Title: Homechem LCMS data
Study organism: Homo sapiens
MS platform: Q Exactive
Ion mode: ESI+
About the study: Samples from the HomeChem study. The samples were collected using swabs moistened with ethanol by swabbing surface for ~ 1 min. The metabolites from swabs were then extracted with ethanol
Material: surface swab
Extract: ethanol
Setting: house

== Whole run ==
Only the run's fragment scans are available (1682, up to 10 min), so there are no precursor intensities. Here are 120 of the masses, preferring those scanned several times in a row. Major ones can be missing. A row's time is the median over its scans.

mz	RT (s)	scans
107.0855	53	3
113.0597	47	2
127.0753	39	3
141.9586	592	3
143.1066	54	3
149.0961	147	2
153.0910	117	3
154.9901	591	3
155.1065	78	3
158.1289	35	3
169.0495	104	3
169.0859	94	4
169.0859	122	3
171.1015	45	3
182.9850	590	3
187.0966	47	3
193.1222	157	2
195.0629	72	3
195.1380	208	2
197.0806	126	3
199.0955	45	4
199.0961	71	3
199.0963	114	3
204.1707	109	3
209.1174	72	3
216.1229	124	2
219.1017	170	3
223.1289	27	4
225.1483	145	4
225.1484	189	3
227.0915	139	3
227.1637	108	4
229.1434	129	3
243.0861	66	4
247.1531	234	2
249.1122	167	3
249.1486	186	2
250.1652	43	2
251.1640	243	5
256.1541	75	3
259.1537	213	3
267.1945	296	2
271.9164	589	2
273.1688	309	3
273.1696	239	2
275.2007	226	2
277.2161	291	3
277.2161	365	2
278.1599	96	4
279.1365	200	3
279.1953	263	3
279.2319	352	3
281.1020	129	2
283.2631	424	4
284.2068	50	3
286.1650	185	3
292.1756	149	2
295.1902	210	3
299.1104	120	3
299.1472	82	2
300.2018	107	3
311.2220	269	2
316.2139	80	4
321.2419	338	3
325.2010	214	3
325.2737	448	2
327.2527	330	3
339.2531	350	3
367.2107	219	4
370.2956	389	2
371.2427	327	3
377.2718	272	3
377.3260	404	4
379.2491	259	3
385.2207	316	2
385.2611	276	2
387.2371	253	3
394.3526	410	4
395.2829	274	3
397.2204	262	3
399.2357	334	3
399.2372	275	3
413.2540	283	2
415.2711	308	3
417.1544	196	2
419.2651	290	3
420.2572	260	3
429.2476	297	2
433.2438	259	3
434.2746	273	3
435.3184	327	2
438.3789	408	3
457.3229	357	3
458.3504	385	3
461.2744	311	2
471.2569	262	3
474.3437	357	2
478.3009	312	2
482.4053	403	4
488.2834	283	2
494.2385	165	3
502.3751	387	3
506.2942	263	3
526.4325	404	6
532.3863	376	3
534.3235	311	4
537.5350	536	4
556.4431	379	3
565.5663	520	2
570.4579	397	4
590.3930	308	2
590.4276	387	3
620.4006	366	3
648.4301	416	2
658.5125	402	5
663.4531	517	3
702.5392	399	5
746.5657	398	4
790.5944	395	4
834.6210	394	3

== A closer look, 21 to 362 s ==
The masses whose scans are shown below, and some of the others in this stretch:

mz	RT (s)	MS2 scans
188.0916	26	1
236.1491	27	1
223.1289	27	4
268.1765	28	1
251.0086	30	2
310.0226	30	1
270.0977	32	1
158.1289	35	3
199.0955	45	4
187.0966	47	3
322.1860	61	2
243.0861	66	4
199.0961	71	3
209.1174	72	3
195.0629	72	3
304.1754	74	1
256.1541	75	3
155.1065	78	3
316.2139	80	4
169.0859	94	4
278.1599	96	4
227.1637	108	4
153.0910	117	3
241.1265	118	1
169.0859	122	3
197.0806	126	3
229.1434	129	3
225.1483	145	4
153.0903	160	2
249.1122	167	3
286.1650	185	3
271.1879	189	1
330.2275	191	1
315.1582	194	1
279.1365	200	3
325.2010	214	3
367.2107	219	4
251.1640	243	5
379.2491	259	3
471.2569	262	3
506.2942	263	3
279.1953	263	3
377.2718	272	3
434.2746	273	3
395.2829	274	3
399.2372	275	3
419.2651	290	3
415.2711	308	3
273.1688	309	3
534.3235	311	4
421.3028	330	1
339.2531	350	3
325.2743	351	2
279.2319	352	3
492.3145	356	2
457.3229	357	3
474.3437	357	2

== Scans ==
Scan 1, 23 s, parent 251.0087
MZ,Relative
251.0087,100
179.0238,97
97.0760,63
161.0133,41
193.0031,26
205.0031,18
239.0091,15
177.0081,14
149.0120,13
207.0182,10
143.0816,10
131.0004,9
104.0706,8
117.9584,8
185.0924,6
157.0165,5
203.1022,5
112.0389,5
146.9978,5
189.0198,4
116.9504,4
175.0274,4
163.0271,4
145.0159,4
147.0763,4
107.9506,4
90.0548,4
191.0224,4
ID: Likely iron adduct ion: FeC6H13NO6+. Confidence 0.68.

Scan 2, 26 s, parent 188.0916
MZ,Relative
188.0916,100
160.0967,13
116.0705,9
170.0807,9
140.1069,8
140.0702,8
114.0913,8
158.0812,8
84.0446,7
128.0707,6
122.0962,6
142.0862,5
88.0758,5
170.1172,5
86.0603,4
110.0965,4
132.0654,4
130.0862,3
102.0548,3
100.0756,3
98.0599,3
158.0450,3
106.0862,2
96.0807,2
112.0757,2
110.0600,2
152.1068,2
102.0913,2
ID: Tentative composition C8H14NO4+. Confidence 0.79.
Annotated peaks:
  84.0446 C4H6NO+ loss of C4H8O3
  86.0603 C4H8NO+ loss of C4H6O3
  88.0758 C4H10NO+ loss of C4H4O3
  96.0807 C6H10N+ loss of C2H4O4
  98.0599 C5H8NO+ loss of C3H6O3
  100.0756 C5H10NO+ loss of C3H4O3
  102.0548 C4H8NO2+ loss of C4H6O2
  102.0913 C5H12NO+ loss of C3H2O3
  106.0862 C4H12NO2+ loss of C4H2O2
  110.0600 C6H8NO+ loss of C2H6O3
  110.0965 C7H12N+ loss of CH2O4
  112.0757 C6H10NO+ loss of C2H4O3
  114.0913 C6H12NO+ loss of C2H2O3
  116.0705 C5H10NO2+ loss of C3H4O2
  128.0707 C6H10NO2+ loss of C2H4O2
  130.0862 C6H12NO2+ loss of C2H2O2
  132.0654 C5H10NO3+ loss of C3H4O
  140.0702 C7H10NO2+ loss of CH4O2
  142.0862 C7H12NO2+ loss of CH2O2
  158.0450 C6H8NO4+ loss of C2H6
  158.0812 C7H12NO3+ loss of CH2O
  160.0967 C7H14NO3+ loss of CO
  170.0807 C8H12NO3+ loss of H2O
  188.0916 C8H14NO4+ precursor

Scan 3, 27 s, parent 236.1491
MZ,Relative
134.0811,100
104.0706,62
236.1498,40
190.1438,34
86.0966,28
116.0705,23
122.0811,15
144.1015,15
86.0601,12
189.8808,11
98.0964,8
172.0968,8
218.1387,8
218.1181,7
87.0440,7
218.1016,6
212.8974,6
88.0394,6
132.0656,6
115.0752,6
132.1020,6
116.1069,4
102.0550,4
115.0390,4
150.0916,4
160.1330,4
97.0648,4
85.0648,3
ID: C10H22NO5+; most likely C10H21NO5 as [M+H]+. No structure assigned. Confidence 0.98. Class: Carboxylic acids and derivatives.
Candidates for C10H21NO5 [M+H]+, with the chance of each:
  0.19 CC(C)CC(NCC(O)C(O)CO)C(=O)O
  0.16 CCC(C)C(NCC(O)C(O)CO)C(=O)O
  0.65 none of these
Annotated peaks:
  86.0601 C4H8NO+ loss of C6H14O4
  86.0966 C5H12N+ loss of C5H10O5
  87.0440 C4H7O2+ loss of C6H15NO3
  88.0394 C3H6NO2+ loss of C7H16O3
  98.0964 C6H12N+ loss of C4H10O5
  102.0550 C4H8NO2+ loss of C6H14O3
  104.0706 C4H10NO2+ loss of C6H12O3
  115.0752 C6H11O2+ loss of C4H11NO3
  116.0705 C5H10NO2+ loss of C5H12O3
  116.1069 C6H14NO+ loss of C4H8O4
  122.0811 C4H12NO3+ loss of C6H10O2
  132.0656 C5H10NO3+ loss of C5H12O2
  132.1020 C6H14NO2+ loss of C4H8O3
  134.0811 C5H12NO3+ loss of C5H10O2
  144.1015 C7H14NO2+ loss of C3H8O3
  172.0968 C8H14NO3+
  190.1438 C9H20NO3+ loss of CH2O2
  218.1387 C10H20NO4+ loss of H2O
  236.1498 C10H22NO5+ precursor

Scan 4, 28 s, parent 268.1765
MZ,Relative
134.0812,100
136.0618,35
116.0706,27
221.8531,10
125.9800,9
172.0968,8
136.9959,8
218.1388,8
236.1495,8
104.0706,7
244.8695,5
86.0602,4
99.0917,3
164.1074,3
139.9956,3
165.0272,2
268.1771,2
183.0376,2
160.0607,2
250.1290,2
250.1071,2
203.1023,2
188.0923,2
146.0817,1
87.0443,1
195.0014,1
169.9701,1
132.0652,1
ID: Small ions: 136.0618 C5H6N5+, 134.0812 C5H12NO3+, 104.0706 C4H10NO2+.

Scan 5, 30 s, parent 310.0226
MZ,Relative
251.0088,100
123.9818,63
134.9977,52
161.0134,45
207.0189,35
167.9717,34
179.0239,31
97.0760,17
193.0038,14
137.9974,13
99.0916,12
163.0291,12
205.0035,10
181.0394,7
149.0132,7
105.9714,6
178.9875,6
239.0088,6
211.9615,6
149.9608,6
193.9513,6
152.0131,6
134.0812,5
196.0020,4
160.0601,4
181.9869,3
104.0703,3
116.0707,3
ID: Likely iron adduct ion: FeC8H16NO8+. Confidence 0.59.

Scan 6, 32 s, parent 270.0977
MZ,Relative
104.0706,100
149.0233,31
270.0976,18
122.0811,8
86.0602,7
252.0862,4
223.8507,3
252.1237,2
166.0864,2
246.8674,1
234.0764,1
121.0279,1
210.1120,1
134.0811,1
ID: C12H16NO6+; most likely C12H15NO6 as [M+H]+. No structure assigned. Confidence 0.99. Class: Benzene and substituted derivatives.
Annotated peaks:
  86.0602 C4H8NO+ loss of C8H8O5
  104.0706 C4H10NO2+ loss of C8H6O4
  122.0811 C4H12NO3+ loss of C8H4O3
  149.0233 C8H5O3+ loss of C4H11NO3
  252.0862 C12H14NO5+ loss of H2O
  270.0976 C12H16NO6+ precursor

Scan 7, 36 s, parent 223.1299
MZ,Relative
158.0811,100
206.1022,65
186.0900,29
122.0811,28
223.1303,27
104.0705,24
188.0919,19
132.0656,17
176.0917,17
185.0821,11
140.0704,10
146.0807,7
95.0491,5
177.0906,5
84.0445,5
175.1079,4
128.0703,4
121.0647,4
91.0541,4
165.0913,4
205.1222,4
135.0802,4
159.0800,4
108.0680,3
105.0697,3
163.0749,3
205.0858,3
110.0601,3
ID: C8H19N2O5+; most likely C8H18N2O5 as [M+H]+. No structure assigned. Confidence 0.92.
Annotated peaks:
  84.0445 C4H6NO+
  95.0491 C6H7O+
  104.0705 C4H10NO2+ loss of C4H9NO3
  122.0811 C4H12NO3+ loss of C4H7NO2
  128.0703 C6H10NO2+
  132.0656 C5H10NO3+ loss of C3H9NO2
  140.0704 C7H10NO2+
  146.0807 C6H12NO3+ loss of C2H7NO2
  158.0811 C7H12NO3+
  175.1079 C7H15N2O3+ loss of CH4O2
  176.0917 C7H14NO4+ loss of CH5NO
  188.0919 C8H14NO4+ loss of H2O + NH3
  206.1022 C8H16NO5+ loss of NH3
  223.1303 C8H19N2O5+ precursor

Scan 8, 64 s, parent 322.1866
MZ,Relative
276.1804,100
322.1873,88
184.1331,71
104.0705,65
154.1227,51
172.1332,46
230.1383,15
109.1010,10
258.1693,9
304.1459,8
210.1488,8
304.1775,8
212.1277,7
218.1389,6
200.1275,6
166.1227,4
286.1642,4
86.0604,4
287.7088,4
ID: C14H28NO7+; most likely C14H27NO7 as [M+H]+. No structure assigned. Confidence 0.92. Class: Carboxylic acids and derivatives.
Candidates for C14H27NO7 [M+H]+, with the chance of each:
  0.22 O=C(O)CCCCCCCC(NCC(O)C(O)CO)C(=O)O (in silico)
  0.78 none of these
Annotated peaks:
  104.0705 C4H10NO2+
  109.1010 C8H13+
  154.1227 C9H16NO+ loss of C5H12O6
  166.1227 C10H16NO+
  172.1332 C9H18NO2+ loss of C5H10O5
  184.1331 C10H18NO2+ loss of C4H10O5
  200.1275 C10H18NO3+ loss of C4H10O4
  210.1488 C12H20NO2+
  212.1277 C11H18NO3+
  218.1389 C10H20NO4+ loss of C4H8O3
  230.1383 C11H20NO4+ loss of C3H8O3
  258.1693 C13H24NO4+ loss of CH2O2 + H2O
  276.1804 C13H26NO5+ loss of CH2O2
  286.1642 C14H24NO5+ loss of 2 H2O
  322.1873 C14H28NO7+ precursor

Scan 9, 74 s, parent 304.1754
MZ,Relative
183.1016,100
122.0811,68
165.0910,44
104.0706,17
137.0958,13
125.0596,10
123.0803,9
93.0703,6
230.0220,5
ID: The ion is C14H26NO6+. Confidence 1.00.
Annotated peaks:
  93.0703 C7H9+
  104.0706 C4H10NO2+
  122.0811 C4H12NO3+ loss of C10H14O3
  123.0803 C8H11O+ loss of C6H15NO5
  125.0596 C7H9O2+ loss of C7H17NO4
  137.0958 C9H13O+ loss of C5H13NO5
  165.0910 C10H13O2+
  183.1016 C10H15O3+ loss of C4H11NO3

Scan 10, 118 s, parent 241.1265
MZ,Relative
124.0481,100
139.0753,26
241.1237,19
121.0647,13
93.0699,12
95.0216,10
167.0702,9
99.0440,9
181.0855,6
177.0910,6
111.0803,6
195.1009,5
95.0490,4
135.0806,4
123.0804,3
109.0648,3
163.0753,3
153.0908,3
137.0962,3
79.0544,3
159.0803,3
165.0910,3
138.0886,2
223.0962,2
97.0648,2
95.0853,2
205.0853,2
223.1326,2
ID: Tentative composition C13H21O2S+. This spectrum alone may not be enough to confirm it.

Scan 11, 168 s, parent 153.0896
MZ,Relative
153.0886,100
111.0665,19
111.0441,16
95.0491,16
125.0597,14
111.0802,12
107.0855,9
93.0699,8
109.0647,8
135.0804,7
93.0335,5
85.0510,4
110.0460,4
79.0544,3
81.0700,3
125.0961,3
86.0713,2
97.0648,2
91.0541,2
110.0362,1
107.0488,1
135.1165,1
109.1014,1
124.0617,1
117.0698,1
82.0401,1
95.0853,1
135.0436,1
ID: Neutral losses: C2H2O to 111.0802. Small ions: 125.0597 C7H9O2+, 111.0802 C7H11O+, 111.0665 C4H7N4+, 111.0441 C6H7O2+, 109.1014 C8H13+, 109.0647 C7H9O+, 107.0855 C8H11+, 107.0488 C7H7O+, 97.0648 C6H9O+, 95.0491 C6H7O+, 93.0699 C7H9+, 93.0335 C6H5O+, 91.0541 C7H7+, 86.0713 C3H8N3+, 81.0700 C6H9+, 79.0544 C6H7+.

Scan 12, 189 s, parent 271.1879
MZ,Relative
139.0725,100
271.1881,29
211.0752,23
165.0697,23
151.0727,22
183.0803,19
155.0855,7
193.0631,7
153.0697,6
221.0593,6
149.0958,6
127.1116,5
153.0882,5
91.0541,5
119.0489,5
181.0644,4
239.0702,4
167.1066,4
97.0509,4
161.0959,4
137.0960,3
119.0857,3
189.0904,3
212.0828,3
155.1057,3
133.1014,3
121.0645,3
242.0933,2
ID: Unknown.

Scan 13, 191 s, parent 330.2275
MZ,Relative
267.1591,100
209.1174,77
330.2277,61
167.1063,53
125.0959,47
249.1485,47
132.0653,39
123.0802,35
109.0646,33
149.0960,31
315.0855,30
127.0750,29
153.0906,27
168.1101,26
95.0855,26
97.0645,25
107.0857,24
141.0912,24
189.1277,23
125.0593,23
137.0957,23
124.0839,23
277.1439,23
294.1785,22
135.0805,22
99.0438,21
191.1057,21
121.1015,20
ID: The ion is C17H32NO5+. Confidence 0.93.
Annotated peaks:
  95.0855 C7H11+
  97.0645 C6H9O+
  99.0438 C5H7O2+
  107.0857 C8H11+
  109.0646 C7H9O+
  123.0802 C8H11O+
  125.0593 C7H9O2+
  127.0750 C7H11O2+
  137.0957 C9H13O+ loss of C8H19NO4
  141.0912 C8H13O2+ loss of C9H19NO3
  149.0960 C10H13O+
  153.0906 C9H13O2+ loss of C8H19NO3
  167.1063 C10H15O2+ loss of C7H17NO3
  249.1485 C15H21O3+
  267.1591 C15H23O4+
  330.2277 C17H32NO5+ precursor

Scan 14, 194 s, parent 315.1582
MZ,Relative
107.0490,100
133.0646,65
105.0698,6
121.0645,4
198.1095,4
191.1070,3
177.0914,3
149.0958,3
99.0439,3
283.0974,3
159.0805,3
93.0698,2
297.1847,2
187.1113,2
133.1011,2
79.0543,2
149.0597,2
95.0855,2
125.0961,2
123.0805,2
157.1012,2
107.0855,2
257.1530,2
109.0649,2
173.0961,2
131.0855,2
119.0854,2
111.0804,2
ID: C19H22O4, [M+H]+: Platyphyllonol or an isomer (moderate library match). O=C(CCc1ccc(O)cc1)CC(O)CCc1ccc(O)cc1. Compound class: Phenylpropanoids and polyketides > Diarylheptanoids.
Annotated peaks:
  79.0543 C6H7+
  105.0698 C8H9+
  107.0490 C7H7O+
  121.0645 C8H9O+ loss of C11H14O3
  133.0646 C9H9O+ loss of C10H14O3
  149.0597 C9H9O2+ loss of C10H14O2
  157.1012 C12H13+ loss of C7H10O4
  159.0805 C11H11O+ loss of C8H12O3
  191.1070 C12H15O2+ loss of C7H8O2

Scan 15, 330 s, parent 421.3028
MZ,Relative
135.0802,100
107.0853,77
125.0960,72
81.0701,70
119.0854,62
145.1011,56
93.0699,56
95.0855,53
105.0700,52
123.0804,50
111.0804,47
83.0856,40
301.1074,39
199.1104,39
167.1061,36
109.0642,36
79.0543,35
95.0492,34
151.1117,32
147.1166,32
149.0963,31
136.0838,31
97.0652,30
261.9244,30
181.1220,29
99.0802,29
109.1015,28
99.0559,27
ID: Small ions: 151.1117 C10H15O+, 149.0963 C10H13O+, 147.1166 C11H15+, 145.1011 C11H13+, 123.0804 C8H11O+, 119.0854 C9H11+, 111.0804 C7H11O+, 109.1015 C8H13+, 107.0853 C8H11+, 105.0700 C8H9+, 99.0802 C6H11O+, 99.0559 C4H7N2O+, 97.0652 C6H9O+, 95.0855 C7H11+, 95.0492 C6H7O+, 93.0699 C7H9+, 83.0856 C6H11+, 81.0701 C6H9+, 79.0543 C6H7+.

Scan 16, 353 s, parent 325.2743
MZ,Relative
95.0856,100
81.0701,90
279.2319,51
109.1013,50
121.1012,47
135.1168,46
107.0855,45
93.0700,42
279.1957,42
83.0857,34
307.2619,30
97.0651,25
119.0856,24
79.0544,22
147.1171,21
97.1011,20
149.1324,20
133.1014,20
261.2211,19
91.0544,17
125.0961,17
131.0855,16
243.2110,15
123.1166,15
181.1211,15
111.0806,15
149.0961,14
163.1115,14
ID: C20H37O3+; most likely C20H36O3 as [M+H]+. No structure assigned. Confidence 0.85. Class: Fatty Acyls.
Annotated peaks:
  79.0544 C6H7+
  81.0701 C6H9+
  83.0857 C6H11+
  91.0544 C7H7+
  93.0700 C7H9+
  95.0856 C7H11+
  97.0651 C6H9O+
  97.1011 C7H13+
  107.0855 C8H11+
  109.1013 C8H13+
  111.0806 C7H11O+
  119.0856 C9H11+
  123.1166 C9H15+
  131.0855 C10H11+
  133.1014 C10H13+
  135.1168 C10H15+ loss of C10H22O3
  147.1171 C11H15+
  149.0961 C10H13O+
  149.1324 C11H17+ loss of C9H20O3
  163.1115 C11H15O+
  243.2110 C18H27+
  261.2211 C18H29O+
  279.2319 C18H31O2+ loss of C2H6O
  307.2619 C20H35O2+ loss of H2O

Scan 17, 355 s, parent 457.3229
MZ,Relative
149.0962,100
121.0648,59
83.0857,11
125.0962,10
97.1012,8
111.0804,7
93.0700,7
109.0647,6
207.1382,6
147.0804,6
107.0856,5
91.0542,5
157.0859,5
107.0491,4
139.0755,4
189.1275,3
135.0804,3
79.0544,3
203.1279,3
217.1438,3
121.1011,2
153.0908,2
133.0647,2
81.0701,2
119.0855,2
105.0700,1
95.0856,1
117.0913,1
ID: Small ions: 149.0962 C10H13O+, 121.0648 C8H9O+, 111.0804 C7H11O+, 109.0647 C7H9O+, 107.0856 C8H11+, 97.1012 C7H13+, 93.0700 C7H9+, 83.0857 C6H11+.

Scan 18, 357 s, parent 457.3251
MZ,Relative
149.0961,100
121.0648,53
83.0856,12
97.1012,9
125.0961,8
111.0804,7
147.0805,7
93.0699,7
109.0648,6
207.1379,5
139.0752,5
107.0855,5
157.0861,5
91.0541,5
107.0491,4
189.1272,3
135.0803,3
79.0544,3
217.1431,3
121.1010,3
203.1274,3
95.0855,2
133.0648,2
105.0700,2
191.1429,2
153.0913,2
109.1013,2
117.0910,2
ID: Small ions: 149.0961 C10H13O+, 121.0648 C8H9O+, 111.0804 C7H11O+, 109.0648 C7H9O+, 97.1012 C7H13+, 93.0699 C7H9+, 83.0856 C6H11+.

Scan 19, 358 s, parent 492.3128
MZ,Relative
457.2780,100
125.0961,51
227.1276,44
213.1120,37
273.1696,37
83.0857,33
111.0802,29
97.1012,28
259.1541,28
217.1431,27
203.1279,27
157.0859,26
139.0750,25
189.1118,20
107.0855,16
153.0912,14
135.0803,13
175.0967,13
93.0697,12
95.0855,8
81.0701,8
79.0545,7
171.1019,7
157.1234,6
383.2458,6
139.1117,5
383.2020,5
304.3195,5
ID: Small ions: 171.1019 C9H15O3+, 157.0859 C8H13O3+, 153.0912 C9H13O2+, 139.1117 C9H15O+, 111.0802 C7H11O+, 107.0855 C8H11+, 97.1012 C7H13+, 95.0855 C7H11+, 93.0697 C7H9+, 83.0857 C6H11+, 81.0701 C6H9+, 79.0545 C6H7+. Candidate ion formulas, none certain: C28H46NO4S+, score 0.19.

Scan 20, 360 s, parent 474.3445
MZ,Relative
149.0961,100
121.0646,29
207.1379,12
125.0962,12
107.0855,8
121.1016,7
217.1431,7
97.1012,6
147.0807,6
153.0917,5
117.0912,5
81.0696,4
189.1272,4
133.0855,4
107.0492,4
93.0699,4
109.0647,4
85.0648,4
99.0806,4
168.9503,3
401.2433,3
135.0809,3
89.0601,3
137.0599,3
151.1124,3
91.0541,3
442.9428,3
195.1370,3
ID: Tentative composition C25H48NO7+. This spectrum alone may not be enough to confirm it. Confidence 0.56.
Annotated peaks:
  81.0696 C6H9+
  93.0699 C7H9+
  97.1012 C7H13+
  107.0492 C7H7O+
  107.0855 C8H11+
  117.0912 C6H13O2+
  121.0646 C8H9O+
  147.0807 C10H11O+
  149.0961 C10H13O+
  153.0917 C9H13O2+
  189.1272 C13H17O+
  207.1379 C13H19O2+
  217.1431 C11H21O4+

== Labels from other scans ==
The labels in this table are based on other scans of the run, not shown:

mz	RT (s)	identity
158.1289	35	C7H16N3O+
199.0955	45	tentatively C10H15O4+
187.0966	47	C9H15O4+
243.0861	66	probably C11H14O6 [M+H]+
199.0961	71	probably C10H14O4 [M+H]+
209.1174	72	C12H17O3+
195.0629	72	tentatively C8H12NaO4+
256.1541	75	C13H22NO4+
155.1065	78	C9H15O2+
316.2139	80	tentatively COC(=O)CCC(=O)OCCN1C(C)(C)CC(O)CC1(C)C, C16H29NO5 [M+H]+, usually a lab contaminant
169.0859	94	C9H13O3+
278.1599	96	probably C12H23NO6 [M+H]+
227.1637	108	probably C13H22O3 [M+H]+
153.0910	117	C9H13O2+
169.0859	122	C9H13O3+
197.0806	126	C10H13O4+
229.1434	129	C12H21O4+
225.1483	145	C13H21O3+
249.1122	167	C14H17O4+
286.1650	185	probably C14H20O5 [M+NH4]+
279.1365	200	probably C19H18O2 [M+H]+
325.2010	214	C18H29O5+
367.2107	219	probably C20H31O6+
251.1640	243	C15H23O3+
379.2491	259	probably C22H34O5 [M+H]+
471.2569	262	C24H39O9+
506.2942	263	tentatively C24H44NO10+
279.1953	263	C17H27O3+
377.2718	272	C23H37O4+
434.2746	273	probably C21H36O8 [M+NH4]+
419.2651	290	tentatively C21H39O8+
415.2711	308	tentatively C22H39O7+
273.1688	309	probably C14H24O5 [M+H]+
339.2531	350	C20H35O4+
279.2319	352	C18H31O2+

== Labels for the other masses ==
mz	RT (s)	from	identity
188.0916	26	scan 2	tentatively C8H14NO4+
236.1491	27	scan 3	probably C10H21NO5 [M+H]+
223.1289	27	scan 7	probably C8H18N2O5 [M+H]+
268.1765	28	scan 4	no label
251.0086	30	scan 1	probably an iron adduct ion
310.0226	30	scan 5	probably an iron adduct ion
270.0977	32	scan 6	probably C12H15NO6 [M+H]+
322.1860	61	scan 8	probably C14H27NO7 [M+H]+
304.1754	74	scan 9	C14H26NO6+
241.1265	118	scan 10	tentatively C13H21O2S+
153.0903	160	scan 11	no label
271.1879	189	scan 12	no label
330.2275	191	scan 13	C17H32NO5+
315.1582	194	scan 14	tentatively Platyphyllonol or an isomer, C19H22O4 [M+H]+
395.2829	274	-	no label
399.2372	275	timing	probably [M+H-H2O]+ of the molecule that gives 434.2746 (C21H36O8)
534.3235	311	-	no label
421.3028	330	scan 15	no label
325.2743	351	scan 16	probably C20H36O3 [M+H]+
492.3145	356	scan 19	no label
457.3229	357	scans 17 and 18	no label
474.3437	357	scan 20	tentatively C25H48NO7+

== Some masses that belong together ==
- At 273 s, 2 masses probably come from one molecule, C21H36O8: 434.2746 [M+NH4]+ and 399.2372 [M+H-H2O]+.